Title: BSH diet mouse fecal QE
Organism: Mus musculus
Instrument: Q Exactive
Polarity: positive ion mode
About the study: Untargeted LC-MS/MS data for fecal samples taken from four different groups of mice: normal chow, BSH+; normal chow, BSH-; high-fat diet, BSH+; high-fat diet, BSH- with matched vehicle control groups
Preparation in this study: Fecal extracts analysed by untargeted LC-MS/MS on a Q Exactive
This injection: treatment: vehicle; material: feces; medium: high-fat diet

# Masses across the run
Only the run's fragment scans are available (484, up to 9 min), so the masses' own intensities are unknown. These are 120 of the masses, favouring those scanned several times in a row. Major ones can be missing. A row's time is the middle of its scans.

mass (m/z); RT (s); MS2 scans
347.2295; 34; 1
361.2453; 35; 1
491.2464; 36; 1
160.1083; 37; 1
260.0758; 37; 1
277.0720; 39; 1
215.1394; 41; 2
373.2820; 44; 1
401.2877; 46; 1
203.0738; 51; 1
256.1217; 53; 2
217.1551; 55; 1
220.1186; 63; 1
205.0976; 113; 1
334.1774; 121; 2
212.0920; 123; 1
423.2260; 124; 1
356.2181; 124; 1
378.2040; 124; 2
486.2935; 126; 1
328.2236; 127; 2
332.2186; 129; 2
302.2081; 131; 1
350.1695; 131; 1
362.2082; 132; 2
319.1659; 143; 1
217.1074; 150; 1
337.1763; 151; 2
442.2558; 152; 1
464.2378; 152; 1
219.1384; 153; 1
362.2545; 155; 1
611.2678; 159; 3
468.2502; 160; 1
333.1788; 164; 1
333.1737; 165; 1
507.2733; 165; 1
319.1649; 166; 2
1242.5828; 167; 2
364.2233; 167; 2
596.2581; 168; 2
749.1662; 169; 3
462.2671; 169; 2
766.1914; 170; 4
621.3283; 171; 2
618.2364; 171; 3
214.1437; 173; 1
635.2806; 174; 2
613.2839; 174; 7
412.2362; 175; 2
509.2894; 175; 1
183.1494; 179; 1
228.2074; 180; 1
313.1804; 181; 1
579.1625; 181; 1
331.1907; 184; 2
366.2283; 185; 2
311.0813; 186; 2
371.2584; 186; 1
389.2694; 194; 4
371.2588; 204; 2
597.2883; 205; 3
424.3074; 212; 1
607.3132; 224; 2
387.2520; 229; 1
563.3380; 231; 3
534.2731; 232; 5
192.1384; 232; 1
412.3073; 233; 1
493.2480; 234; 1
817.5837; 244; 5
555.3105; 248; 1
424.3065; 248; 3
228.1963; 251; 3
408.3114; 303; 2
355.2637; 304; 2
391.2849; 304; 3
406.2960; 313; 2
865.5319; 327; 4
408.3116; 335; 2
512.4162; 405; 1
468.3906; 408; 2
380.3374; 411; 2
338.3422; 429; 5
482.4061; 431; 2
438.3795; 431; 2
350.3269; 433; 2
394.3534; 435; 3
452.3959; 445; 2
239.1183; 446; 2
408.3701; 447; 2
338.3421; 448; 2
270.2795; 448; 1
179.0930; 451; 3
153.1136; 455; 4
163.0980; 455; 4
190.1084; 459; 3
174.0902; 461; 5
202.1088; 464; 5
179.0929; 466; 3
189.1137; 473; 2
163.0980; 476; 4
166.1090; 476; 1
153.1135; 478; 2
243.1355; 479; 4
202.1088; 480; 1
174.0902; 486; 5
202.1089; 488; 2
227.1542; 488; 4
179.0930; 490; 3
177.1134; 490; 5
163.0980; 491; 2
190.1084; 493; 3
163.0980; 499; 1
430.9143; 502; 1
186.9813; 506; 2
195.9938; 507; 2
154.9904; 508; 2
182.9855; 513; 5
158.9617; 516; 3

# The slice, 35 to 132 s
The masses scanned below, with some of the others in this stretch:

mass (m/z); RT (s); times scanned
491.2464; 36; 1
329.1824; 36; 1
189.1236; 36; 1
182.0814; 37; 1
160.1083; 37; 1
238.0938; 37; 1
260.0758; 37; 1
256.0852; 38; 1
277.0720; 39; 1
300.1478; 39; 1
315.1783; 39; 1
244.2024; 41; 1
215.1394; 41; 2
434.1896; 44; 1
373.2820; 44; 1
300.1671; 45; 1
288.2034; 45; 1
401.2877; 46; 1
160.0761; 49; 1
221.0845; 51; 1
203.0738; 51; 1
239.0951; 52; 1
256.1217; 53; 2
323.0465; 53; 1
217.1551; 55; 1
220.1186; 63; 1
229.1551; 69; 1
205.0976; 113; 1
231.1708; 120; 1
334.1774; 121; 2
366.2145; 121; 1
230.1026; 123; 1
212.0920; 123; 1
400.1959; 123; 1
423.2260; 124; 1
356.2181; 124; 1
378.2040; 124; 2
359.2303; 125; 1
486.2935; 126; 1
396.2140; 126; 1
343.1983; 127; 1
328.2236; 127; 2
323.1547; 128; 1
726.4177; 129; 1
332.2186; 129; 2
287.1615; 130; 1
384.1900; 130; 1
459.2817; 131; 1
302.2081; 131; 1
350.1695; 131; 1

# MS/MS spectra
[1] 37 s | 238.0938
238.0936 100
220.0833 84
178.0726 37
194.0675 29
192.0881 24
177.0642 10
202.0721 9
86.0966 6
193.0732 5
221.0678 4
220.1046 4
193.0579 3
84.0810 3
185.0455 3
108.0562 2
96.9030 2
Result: Level 2: Biopterin | C9H11N5O3 | [M+H]+ | CC(O)C(O)c1cnc2[nH]c(N)nc(=O)c2n1. Class: Organoheterocyclic compounds > Pteridines and derivatives.
Annotated peaks:
  238.0936 C9H12N5O3+ (precursor)
  221.0678 C9H9N4O3+ (loss of NH3)
  220.0833 C9H10N5O2+ (loss of H2O)
  202.0721 C9H8N5O+ (loss of 2 H2O)
  194.0675 C7H8N5O2+ (loss of C2H4O)
  192.0881 C8H10N5O+ (loss of CH2O2)
  178.0726 C7H8N5O+ (loss of C2H4O2)
  177.0642 C7H7N5O+•

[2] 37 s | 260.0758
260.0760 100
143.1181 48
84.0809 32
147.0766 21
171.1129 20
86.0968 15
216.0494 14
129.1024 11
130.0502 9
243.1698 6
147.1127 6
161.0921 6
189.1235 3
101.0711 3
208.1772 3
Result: Comes out with scan 1, and together they fit one molecule, C9H11N5O3, as [M+H]+ there and [M+Na]+ here. That would make the ion C9H11N5NaO3+.

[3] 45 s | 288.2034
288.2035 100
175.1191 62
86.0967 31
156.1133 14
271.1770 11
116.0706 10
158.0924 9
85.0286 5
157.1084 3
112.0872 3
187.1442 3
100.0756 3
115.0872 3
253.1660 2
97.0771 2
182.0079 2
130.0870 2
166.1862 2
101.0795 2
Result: Formula C12H25N5O3, ion [M+H]+. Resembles isoleucylarginine (CCC(C)C(N)C(=O)NC(CCCN=C(N)N)C(=O)O) but not peak for peak; possibly an isomer. Class: Organic acids and derivatives / Carboxylic acids and derivatives.
Annotated peaks:
  288.2035 C12H26N5O3+ (precursor)
  271.1770 C12H23N4O3+ (loss of NH3)
  253.1660 C12H21N4O2+ (loss of H2O + NH3)
  175.1191 C6H15N4O2+
  158.0924 C6H12N3O2+
  157.1084 C6H13N4O+
  156.1133 C7H14N3O+
  116.0706 C5H10NO2+
  115.0872 C5H11N2O+
  112.0872 C5H10N3+
  97.0771 C5H9N2+
  86.0967 C5H12N+
  85.0286 C4H5O2+

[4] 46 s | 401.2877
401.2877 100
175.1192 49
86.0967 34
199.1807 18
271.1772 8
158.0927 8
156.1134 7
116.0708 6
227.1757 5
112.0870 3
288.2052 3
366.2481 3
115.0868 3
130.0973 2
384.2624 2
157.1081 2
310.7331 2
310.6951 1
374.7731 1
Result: [M+H]+ of C18H36N6O4: isoleucylleucylarginine, CCC(C)C(N)C(=O)NC(CC(C)C)C(=O)NC(CCCN=C(N)N)C(=O)O, or an isomer much like it. (p = 0.95). Likely class: Polypeptides.
Annotated peaks:
  401.2877 C18H37N6O4+ (precursor)
  271.1772 C12H23N4O3+
  227.1757 C12H23N2O2+
  199.1807 C11H23N2O+
  175.1192 C6H15N4O2+
  158.0927 C6H12N3O2+
  156.1134 C7H14N3O+
  130.0973 C5H12N3O+
  116.0708 C5H10NO2+
  115.0868 C5H11N2O+
  112.0870 C5H10N3+
  86.0967 C5H12N+

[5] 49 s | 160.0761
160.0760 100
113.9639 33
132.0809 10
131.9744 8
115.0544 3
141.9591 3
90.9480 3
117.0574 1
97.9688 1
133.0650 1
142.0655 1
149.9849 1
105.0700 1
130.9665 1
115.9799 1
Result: Best ion formula, uncertain: C10H10NO+. Possibly formed in the source.

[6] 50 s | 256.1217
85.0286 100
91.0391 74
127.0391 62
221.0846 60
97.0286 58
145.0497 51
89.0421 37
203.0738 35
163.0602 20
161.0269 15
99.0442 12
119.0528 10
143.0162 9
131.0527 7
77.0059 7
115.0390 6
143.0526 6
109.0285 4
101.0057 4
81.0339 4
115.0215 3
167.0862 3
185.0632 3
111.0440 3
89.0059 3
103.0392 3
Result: Tentatively IPTG, CC(C)SC1OC(CO)C(O)C(O)C1O (C9H18O5S, [M+NH4]+). (p = 0.59). Likely class: Organooxygen compounds.
Annotated peaks:
  221.0846 C9H17O4S+ (loss of H2O + NH3)
  203.0738 C9H15O3S+ (loss of 2 H2O + NH3)
  163.0602 C6H11O5+
  161.0269 C6H9O3S+
  145.0497 C6H9O4+
  143.0526 C7H11OS+
  143.0162 C6H7O2S+
  131.0527 C6H11OS+
  127.0391 C6H7O3+
  119.0528 C5H11OS+
  115.0390 C5H7O3+
  109.0285 C6H5O2+
  99.0442 C5H7O2+
  97.0286 C5H5O2+
  91.0391 C3H7O3+
  89.0421 C4H9S+
  85.0286 C4H5O2+
  77.0059 C2H5OS+
Possible structures for C9H18O5S [M+NH4]+ (probability):
  59% IPTG, CC(C)SC1OC(CO)C(O)C(O)C1O
  11% 2-(hydroxymethyl)-6-propylsulfanyloxane-3,4,5-triol, CCCSC1OC(CO)C(O)C(O)C1O
  4% CC(C)SC1OC(C(O)CO)C(O)C1O
  3% CCCSC1OC(C(O)CO)C(O)C1O
  23% other

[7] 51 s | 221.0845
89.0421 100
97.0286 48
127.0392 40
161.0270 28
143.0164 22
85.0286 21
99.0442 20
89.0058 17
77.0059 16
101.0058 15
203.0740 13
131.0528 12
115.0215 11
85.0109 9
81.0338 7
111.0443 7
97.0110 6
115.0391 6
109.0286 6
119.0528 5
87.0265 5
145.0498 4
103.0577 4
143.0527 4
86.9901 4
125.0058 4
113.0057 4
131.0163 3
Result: Comes out with scan 6, and the two masses fit one molecule, C9H18O5S, as [M+NH4]+ there and [M+H-H2O]+ here. That would make the ion C9H17O4S+.
Annotated peaks:
  203.0740 C9H15O3S+ (loss of H2O)
  161.0270 C6H9O3S+ (loss of C3H8O)
  145.0498 C6H9O4+ (loss of C3H8S)
  143.0164 C6H7O2S+
  131.0528 C6H11OS+ (loss of C3H6O3)
  127.0392 C6H7O3+
  119.0528 C5H11OS+
  115.0391 C5H7O3+
  115.0215 C5H7OS+
  111.0443 C6H7O2+
  109.0286 C6H5O2+
  103.0577 C5H11S+
  101.0058 C4H5OS+
  99.0442 C5H7O2+
  97.0286 C5H5O2+
  97.0110 C5H5S+
  89.0421 C4H9S+
  89.0058 C3H5OS+
  87.0265 C4H7S+
  85.0286 C4H5O2+
  85.0109 C4H5S+
  81.0338 C5H5O+
  77.0059 C2H5OS+

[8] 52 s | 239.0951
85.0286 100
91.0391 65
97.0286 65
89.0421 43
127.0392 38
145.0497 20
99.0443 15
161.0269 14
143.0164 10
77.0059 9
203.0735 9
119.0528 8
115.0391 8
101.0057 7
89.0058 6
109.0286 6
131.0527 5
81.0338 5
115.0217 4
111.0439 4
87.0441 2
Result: Comes out with scan 6, and together they fit one molecule, C9H18O5S, as [M+NH4]+ there and [M+H]+ here. So this ion is probably C9H19O5S+.
Annotated peaks:
  203.0735 C9H15O3S+ (loss of 2 H2O)
  161.0269 C6H9O3S+
  145.0497 C6H9O4+
  143.0164 C6H7O2S+
  131.0527 C6H11OS+
  127.0392 C6H7O3+
  119.0528 C5H11OS+
  115.0391 C5H7O3+
  115.0217 C5H7OS+
  111.0439 C6H7O2+
  109.0286 C6H5O2+
  101.0057 C4H5OS+
  99.0443 C5H7O2+
  97.0286 C5H5O2+
  91.0391 C3H7O3+
  89.0421 C4H9S+
  89.0058 C3H5OS+
  85.0286 C4H5O2+
  81.0338 C5H5O+
  77.0059 C2H5OS+

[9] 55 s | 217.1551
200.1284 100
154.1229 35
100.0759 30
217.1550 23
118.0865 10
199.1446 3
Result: Likely formula C10H20N2O3 ([M+H]+, ion C10H21N2O3+). (p = 0.99). Likely class: Carboxylic acids and derivatives.
Annotated peaks:
  217.1550 C10H21N2O3+ (precursor)
  200.1284 C10H18NO3+ (loss of NH3)
  154.1229 C9H16NO+ (loss of CH5NO2)
  118.0865 C5H12NO2+ (loss of C5H9NO)
  100.0759 C5H10NO+
Possible structures for C10H20N2O3 [M+H]+ (probability):
  15% 2-(5-aminopentanoylamino)-3-methylbutanoic acid, CC(C)C(NC(=O)CCCCN)C(=O)O
  85% other

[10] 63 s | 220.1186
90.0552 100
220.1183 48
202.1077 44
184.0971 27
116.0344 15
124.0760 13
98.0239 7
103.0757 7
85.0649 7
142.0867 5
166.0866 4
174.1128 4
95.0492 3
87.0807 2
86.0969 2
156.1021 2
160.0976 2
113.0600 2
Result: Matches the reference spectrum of pantothenic acid. Formula C9H17NO5, ion [M+H]+, structure CC(C)(CO)C(O)C(=O)NCCC(=O)O.
Annotated peaks:
  220.1183 C9H18NO5+ (precursor)
  202.1077 C9H16NO4+ (loss of H2O)
  184.0971 C9H14NO3+ (loss of 2 H2O)
  174.1128 C8H16NO3+ (loss of CH2O2)
  166.0866 C9H12NO2+ (loss of 3 H2O)
  160.0976 C7H14NO3+ (piece *CNC(=O)C(O)C(C)(C)CO)
  156.1021 C8H14NO2+ (loss of CH2O2 + H2O)
  142.0867 C7H12NO2+ (loss of C2H6O3)
  124.0760 C7H10NO+
  116.0344 C4H6NO3+ (piece *C(=O)NCCC(=O)O)
  113.0600 C6H9O2+
  103.0757 C5H11O2+ (piece *C(O)C(C)(C)CO)
  98.0239 C4H4NO2+
  95.0492 C6H7O+
  90.0552 C3H8NO2+
  87.0807 C5H11O+
  86.0969 C5H12N+
  85.0649 C5H9O+

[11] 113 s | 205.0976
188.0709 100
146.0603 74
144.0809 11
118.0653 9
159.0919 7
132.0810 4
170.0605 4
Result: C11H12N2O2, seen as [M+H]+. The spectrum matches Tryptophan, NC(Cc1c[nH]c2ccccc12)C(=O)O (MSI level 2). Ambiguous: O=C(O)CNCc1c[nH]c2ccccc12 fits too.
Annotated peaks:
  188.0709 C11H10NO2+ (loss of NH3)
  170.0605 C11H8NO+ (loss of H2O + NH3)
  159.0919 C10H11N2+ (loss of CH2O2)
  146.0603 C9H8NO+ (loss of C2H5NO)
  144.0809 C10H10N+ (loss of CH3NO2)
  132.0810 C9H10N+ (loss of C2H3NO2)
  118.0653 C8H8N+ (loss of C3H5NO2)

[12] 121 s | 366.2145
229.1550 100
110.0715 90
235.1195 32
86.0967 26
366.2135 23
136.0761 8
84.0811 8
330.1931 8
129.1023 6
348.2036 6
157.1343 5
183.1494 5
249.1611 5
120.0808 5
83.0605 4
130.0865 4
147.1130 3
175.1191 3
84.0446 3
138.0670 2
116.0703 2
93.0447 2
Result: Likely formula C17H27N5O4 ([M+H]+, ion C17H28N5O4+). (p = 0.98).
Annotated peaks:
  366.2135 C17H28N5O4+ (precursor)
  348.2036 C17H26N5O3+ (loss of H2O)
  330.1931 C17H24N5O2+ (loss of 2 H2O)
  249.1611 C14H21N2O2+
  235.1195 C11H15N4O2+
  229.1550 C11H21N2O3+
  183.1494 C10H19N2O+
  157.1343 C8H17N2O+
  136.0761 C8H10NO+
  130.0865 C6H12NO2+
  129.1023 C6H13N2O+
  120.0808 C8H10N+
  110.0715 C5H8N3+
  86.0967 C5H12N+
  84.0811 C5H10N+
  83.0605 C4H7N2+
Possible structures for C17H27N5O4 [M+H]+ (probability):
  29% CC(C)CC(NC(=O)C1CCCN1C(=O)C(N)Cc1cnc[nH]1)C(=O)O
  21% CCC(C)C(NC(=O)C1CCCN1C(=O)C(N)Cc1cnc[nH]1)C(=O)O
  50% other

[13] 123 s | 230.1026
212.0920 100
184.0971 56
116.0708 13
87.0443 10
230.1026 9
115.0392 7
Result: [M+H]+ of C10H15NO5, probably 1-(4-carboxybutanoyl)pyrrolidine-2-carboxylic acid, O=C(O)CCCC(=O)N1CCCC1C(=O)O. (p = 0.72). Likely class: Carboxylic acids and derivatives.
Annotated peaks:
  230.1026 C10H16NO5+ (precursor)
  212.0920 C10H14NO4+ (loss of H2O)
  184.0971 C9H14NO3+ (loss of CH2O2)
  116.0708 C5H10NO2+ (piece *N1CCCC1C(=O)O)
  115.0392 C5H7O3+ (piece *C(=O)CCCC(=O)O)
  87.0443 C4H7O2+ (piece *CCCC(=O)O)
Possible structures for C10H15NO5 [M+H]+ (probability):
  72% 1-(4-carboxybutanoyl)pyrrolidine-2-carboxylic acid, O=C(O)CCCC(=O)N1CCCC1C(=O)O
  3% 1-[(3R)-3-carboxybutanoyl]pyrrolidine-2-carboxylic acid, CC(CC(=O)N1CCCC1C(=O)O)C(=O)O
  25% other

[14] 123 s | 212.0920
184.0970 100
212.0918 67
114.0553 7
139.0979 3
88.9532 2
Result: Comes out with scan 13, and together they fit one molecule, C10H15NO5, as [M+H]+ there and [M+H-H2O]+ here. So this ion is probably C10H14NO4+.
Annotated peaks:
  212.0918 C10H14NO4+ (precursor)
  184.0970 C9H14NO3+ (loss of CO)
  114.0553 C5H8NO2+ (loss of C5H6O2)
Possible structures for C10H13NO4 [M+H]+ (probability):
  33% O=C1C2CCC(O2)C(=O)N1C1CC(O)C1
  4% O=C(O)C12OC1CC1(CCNCC1)C2=O
  3% 3-ethoxy-4-morpholin-4-ylcyclobut-3-ene-1,2-dione, CCOc1c(N2CCOCC2)c(=O)c1=O
  60% other

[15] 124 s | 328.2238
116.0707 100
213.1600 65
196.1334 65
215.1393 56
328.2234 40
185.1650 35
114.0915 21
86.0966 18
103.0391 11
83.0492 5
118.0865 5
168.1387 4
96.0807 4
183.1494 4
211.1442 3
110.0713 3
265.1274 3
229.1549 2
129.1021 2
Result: Likely formula C16H29N3O4 ([M+H]+, ion C16H30N3O4+). (p = 0.96). Likely class: Carboxylic acids and derivatives.
Annotated peaks:
  328.2234 C16H30N3O4+ (precursor)
  215.1393 C10H19N2O3+
  213.1600 C11H21N2O2+
  196.1334 C11H18NO2+
  185.1650 C10H21N2O+
  168.1387 C10H18NO+
  118.0865 C5H12NO2+
  116.0707 C5H10NO2+
  114.0915 C6H12NO+
  103.0391 C4H7O3+
  86.0966 C5H12N+
  83.0492 C5H7O+
Possible structures for C16H29N3O4 [M+H]+ (probability):
  7% CC(C)C(NC(=O)CCCCCN)C(=O)N1CCCC1C(=O)O (in silico)
  4% Leu-Val-Pro, CC(C)CC(N)C(=O)NC(C(=O)N1CCCC1C(=O)O)C(C)C
  89% other

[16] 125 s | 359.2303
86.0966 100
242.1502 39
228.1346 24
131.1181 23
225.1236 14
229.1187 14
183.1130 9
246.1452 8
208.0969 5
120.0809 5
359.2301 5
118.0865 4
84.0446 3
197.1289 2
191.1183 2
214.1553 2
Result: Likely formula C16H30N4O5 ([M+H]+, ion C16H31N4O5+). (p = 1.00). Likely class: Carboxylic acids and derivatives.
Annotated peaks:
  359.2301 C16H31N4O5+ (precursor)
  246.1452 C10H20N3O4+
  242.1502 C11H20N3O3+
  229.1187 C10H17N2O4+
  228.1346 C10H18N3O3+
  225.1236 C11H17N2O3+
  183.1130 C9H15N2O2+
  131.1181 C6H15N2O+
  120.0809 C8H10N+
  118.0865 C5H12NO2+
  86.0966 C5H12N+
Possible structures for C16H30N4O5 [M+H]+ (probability):
  19% Ile-Gln-Val, CCC(C)C(N)C(=O)NC(CCC(N)=O)C(=O)NC(C(=O)O)C(C)C
  11% Leu-Gln-Val, CC(C)CC(N)C(=O)NC(CCC(N)=O)C(=O)NC(C(=O)O)C(C)C
  70% other

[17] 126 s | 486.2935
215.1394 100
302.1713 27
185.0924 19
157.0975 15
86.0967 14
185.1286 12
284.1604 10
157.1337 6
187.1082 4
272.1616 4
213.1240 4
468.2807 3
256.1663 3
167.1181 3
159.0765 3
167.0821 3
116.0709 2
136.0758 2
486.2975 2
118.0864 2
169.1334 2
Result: Likely formula C22H39N5O7 ([M+H]+, ion C22H40N5O7+). (p = 0.98). Likely class: Polypeptides.
Annotated peaks:
  486.2975 C22H40N5O7+ (precursor)
  302.1713 C13H24N3O5+
  284.1604 C13H22N3O4+
  272.1616 C12H22N3O4+
  215.1394 C10H19N2O3+
  187.1082 C8H15N2O3+
  185.1286 C9H17N2O2+
  185.0924 C8H13N2O3+
  157.1337 C8H17N2O+
  157.0975 C7H13N2O2+
  86.0967 C5H12N+
Possible structures for C22H39N5O7 [M+H]+ (probability):
  9% CC(C)CC(N)C(=O)NC(C)C(=O)NC(CO)C(=O)N1CCCC1C(=O)NC(C(=O)O)C(C)C (in silico)
  3% CC(C)CC(NC(=O)C(C)N)C(=O)NC(CO)C(=O)N1CCCC1C(=O)NC(C(=O)O)C(C)C (in silico)
  88% other

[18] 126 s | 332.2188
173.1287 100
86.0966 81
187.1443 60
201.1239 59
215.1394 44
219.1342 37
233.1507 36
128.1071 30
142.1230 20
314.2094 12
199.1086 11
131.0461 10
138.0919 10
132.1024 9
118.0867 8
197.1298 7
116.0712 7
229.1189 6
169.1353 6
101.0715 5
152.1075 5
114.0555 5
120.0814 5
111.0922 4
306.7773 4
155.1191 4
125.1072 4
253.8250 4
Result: Likely formula C15H29N3O5 ([M+H]+, ion C15H30N3O5+). (p = 0.98). Likely class: Polypeptides.
Annotated peaks:
  233.1507 C10H21N2O4+ (loss of C5H9NO)
  229.1189 C10H17N2O4+
  219.1342 C9H19N2O4+
  215.1394 C10H19N2O3+
  201.1239 C9H17N2O3+
  199.1086 C9H15N2O3+
  187.1443 C9H19N2O2+
  173.1287 C8H17N2O2+
  155.1191 C8H15N2O+
  152.1075 C9H14NO+
  142.1230 C8H16NO+
  138.0919 C8H12NO+
  132.1024 C6H14NO2+
  131.0461 C4H7N2O3+
  128.1071 C7H14NO+
  125.1072 C7H13N2+
  120.0814 C8H10N+
  118.0867 C5H12NO2+
  116.0712 C5H10NO2+
  114.0555 C5H8NO2+
  111.0922 C6H11N2+
  101.0715 C4H9N2O+
  86.0966 C5H12N+
Possible structures for C15H29N3O5 [M+H]+ (probability):
  8% Val-Thr-Ile, CCC(C)C(NC(=O)C(NC(=O)C(N)C(C)C)C(C)O)C(=O)O
  6% Val-Thr-Leu, CC(C)CC(NC(=O)C(NC(=O)C(N)C(C)C)C(C)O)C(=O)O
  86% other

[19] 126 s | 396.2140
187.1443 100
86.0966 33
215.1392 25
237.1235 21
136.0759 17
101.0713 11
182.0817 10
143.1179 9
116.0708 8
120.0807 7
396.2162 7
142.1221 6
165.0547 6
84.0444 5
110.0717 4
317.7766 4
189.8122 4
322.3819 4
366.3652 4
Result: Likely formula C19H29N3O6 ([M+H]+, ion C19H30N3O6+). (p = 0.97).
Annotated peaks:
  396.2162 C19H30N3O6+ (precursor)
  237.1235 C12H17N2O3+
  215.1392 C10H19N2O3+
  187.1443 C9H19N2O2+
  182.0817 C9H12NO3+
  165.0547 C9H9O3+
  143.1179 C7H15N2O+
  142.1221 C8H16NO+
  136.0759 C8H10NO+
  120.0807 C8H10N+
  116.0708 C5H10NO2+
  110.0717 C5H8N3+
  101.0713 C4H9N2O+
  86.0966 C5H12N+
  84.0444 C4H6NO+
Possible structures for C19H29N3O6 [M+H]+ (probability):
  27% Thr-Leu-Tyr, CC(C)CC(NC(=O)C(N)C(C)O)C(=O)NC(Cc1ccc(O)cc1)C(=O)O
  11% Thr-Ile-Tyr, CCC(C)C(NC(=O)C(N)C(C)O)C(=O)NC(Cc1ccc(O)cc1)C(=O)O
  62% other

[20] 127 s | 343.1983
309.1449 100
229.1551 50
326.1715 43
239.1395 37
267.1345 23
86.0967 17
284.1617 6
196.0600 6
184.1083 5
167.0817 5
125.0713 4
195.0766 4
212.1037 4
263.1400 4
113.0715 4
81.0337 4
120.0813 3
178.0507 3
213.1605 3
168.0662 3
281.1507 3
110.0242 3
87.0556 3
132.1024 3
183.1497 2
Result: Best ion formula, uncertain: C15H27N4O5+. (p = 0.77).
Annotated peaks:
  326.1715 C15H24N3O5+ (loss of NH3)
  284.1617 C13H22N3O4+ (loss of C2H5NO)
  267.1345 C13H19N2O4+ (loss of C2H8N2O)
  239.1395 C12H19N2O3+
  229.1551 C11H21N2O3+
  212.1037 C9H14N3O3+
  196.0600 C9H10NO4+
  195.0766 C9H11N2O3+
  184.1083 C8H14N3O2+
  167.0817 C8H11N2O2+
  125.0713 C6H9N2O+
  86.0967 C5H12N+

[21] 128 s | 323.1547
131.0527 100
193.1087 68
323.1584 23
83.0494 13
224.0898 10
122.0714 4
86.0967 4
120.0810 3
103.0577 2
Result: Small ions: 83.0494 C5H7O+. Candidate ion formulas, none certain: C15H23N4O2S+, score 0.27.

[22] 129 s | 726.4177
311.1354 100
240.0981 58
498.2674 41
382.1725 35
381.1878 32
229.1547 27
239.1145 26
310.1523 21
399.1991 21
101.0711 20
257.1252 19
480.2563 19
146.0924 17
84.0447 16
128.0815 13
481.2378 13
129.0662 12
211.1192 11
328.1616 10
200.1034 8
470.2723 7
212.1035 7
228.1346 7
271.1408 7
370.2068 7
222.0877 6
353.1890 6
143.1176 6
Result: Small ions: 146.0924 C5H12N3O2+, 129.0662 C5H9N2O2+, 128.0815 C5H10N3O+, 101.0711 C4H9N2O+, 84.0447 C4H6NO+. Often a marker: 84.0447 (glutamate or glutamine fragment); isomers are possible.

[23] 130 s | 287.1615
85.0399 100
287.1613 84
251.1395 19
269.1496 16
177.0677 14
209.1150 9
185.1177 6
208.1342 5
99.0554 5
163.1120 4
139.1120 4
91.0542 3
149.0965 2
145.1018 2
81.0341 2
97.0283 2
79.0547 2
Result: Likely formula C13H22N2O5 ([M+H]+, ion C13H23N2O5+). (p = 0.82).
Annotated peaks:
  287.1613 C13H23N2O5+ (precursor)
  269.1496 C13H21N2O4+ (loss of H2O)
  251.1395 C13H19N2O3+ (loss of 2 H2O)
  208.1342 C12H18NO2+ (loss of CH5NO3)
  185.1177 C10H17O3+
  163.1120 C11H15O+
  139.1120 C9H15O+
  99.0554 C4H7N2O+
  85.0399 C3H5N2O+
Possible structures for C13H22N2O5 [M+H]+ (probability):
  13% O=C(O)CCCCCCCC(C(=O)O)C1CNC(=O)N1 (in silico)
  87% other

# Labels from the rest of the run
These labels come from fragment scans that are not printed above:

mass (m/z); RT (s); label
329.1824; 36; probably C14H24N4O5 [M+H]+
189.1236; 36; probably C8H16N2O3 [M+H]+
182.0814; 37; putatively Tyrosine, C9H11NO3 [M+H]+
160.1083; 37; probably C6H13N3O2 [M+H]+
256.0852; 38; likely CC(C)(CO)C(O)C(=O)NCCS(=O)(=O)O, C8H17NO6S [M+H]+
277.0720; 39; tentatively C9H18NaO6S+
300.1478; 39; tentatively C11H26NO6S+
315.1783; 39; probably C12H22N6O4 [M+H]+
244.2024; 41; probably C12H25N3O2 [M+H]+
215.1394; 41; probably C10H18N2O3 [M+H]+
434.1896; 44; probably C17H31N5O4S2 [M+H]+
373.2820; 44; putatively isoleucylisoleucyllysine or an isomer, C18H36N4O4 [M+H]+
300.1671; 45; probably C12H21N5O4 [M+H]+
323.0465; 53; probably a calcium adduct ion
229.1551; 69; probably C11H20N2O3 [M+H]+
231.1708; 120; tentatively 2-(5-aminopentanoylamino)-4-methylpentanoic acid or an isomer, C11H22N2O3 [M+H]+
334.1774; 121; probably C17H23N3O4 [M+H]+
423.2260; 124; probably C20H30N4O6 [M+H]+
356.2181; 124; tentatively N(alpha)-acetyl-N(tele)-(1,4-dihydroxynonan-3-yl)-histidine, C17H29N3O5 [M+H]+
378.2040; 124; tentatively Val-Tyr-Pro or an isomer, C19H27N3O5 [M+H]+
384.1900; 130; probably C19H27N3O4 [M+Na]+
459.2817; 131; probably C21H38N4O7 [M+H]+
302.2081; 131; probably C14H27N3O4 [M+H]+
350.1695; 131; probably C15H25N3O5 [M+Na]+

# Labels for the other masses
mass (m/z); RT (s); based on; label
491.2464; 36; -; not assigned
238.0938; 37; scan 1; putatively Biopterin, C9H11N5O3 [M+H]+
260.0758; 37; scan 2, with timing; probably [M+Na]+ of the molecule that gives 238.0938 (putatively Biopterin)
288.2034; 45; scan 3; tentatively isoleucylarginine or an isomer, C12H25N5O3 [M+H]+
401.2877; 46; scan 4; isoleucylleucylarginine or an isomer, C18H36N6O4 [M+H]+
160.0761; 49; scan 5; tentatively C10H10NO+
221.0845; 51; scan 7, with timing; probably [M+H-H2O]+ of the molecule that gives 256.1217 (tentatively IPTG), usually a lab contaminant
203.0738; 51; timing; probably [M+H-2H2O]+ of the molecule that gives 256.1217 (tentatively IPTG), usually a lab contaminant
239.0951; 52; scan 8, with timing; probably [M+H]+ of the molecule that gives 256.1217 (tentatively IPTG), usually a lab contaminant
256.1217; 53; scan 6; tentatively IPTG, C9H18O5S [M+NH4]+, usually a lab contaminant
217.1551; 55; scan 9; probably C10H20N2O3 [M+H]+
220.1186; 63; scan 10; putatively pantothenic acid, C9H17NO5 [M+H]+
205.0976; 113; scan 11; putatively Tryptophan or an isomer, C11H12N2O2 [M+H]+
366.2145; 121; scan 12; probably C17H27N5O4 [M+H]+
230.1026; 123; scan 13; likely 1-(4-carboxybutanoyl)pyrrolidine-2-carboxylic acid, C10H15NO5 [M+H]+
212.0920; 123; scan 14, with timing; probably [M+H-H2O]+ of the molecule that gives 230.1026 (C10H15NO5)
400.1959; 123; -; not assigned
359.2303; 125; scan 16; probably C16H30N4O5 [M+H]+
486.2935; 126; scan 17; probably C22H39N5O7 [M+H]+
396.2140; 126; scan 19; probably C19H29N3O6 [M+H]+
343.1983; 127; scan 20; tentatively C15H27N4O5+
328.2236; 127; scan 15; probably C16H29N3O4 [M+H]+
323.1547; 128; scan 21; not assigned
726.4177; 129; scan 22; not assigned
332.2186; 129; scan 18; probably C15H29N3O5 [M+H]+
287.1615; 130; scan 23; probably C13H22N2O5 [M+H]+

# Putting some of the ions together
- At 37 s, 2 masses probably come from one molecule, putatively Biopterin (C9H11N5O3): 238.0938 [M+H]+ and 260.0758 [M+Na]+.
- At 53 s, 4 masses probably come from one molecule, tentatively IPTG (C9H18O5S), usually a lab contaminant: 256.1217 [M+NH4]+, 239.0951 [M+H]+, 221.0845 [M+H-H2O]+ and 203.0738 [M+H-2H2O]+.
- At 123 s, 2 masses probably come from one molecule, likely 1-(4-carboxybutanoyl)pyrrolidine-2-carboxylic acid (C10H15NO5): 230.1026 [M+H]+ and 212.0920 [M+H-H2O]+.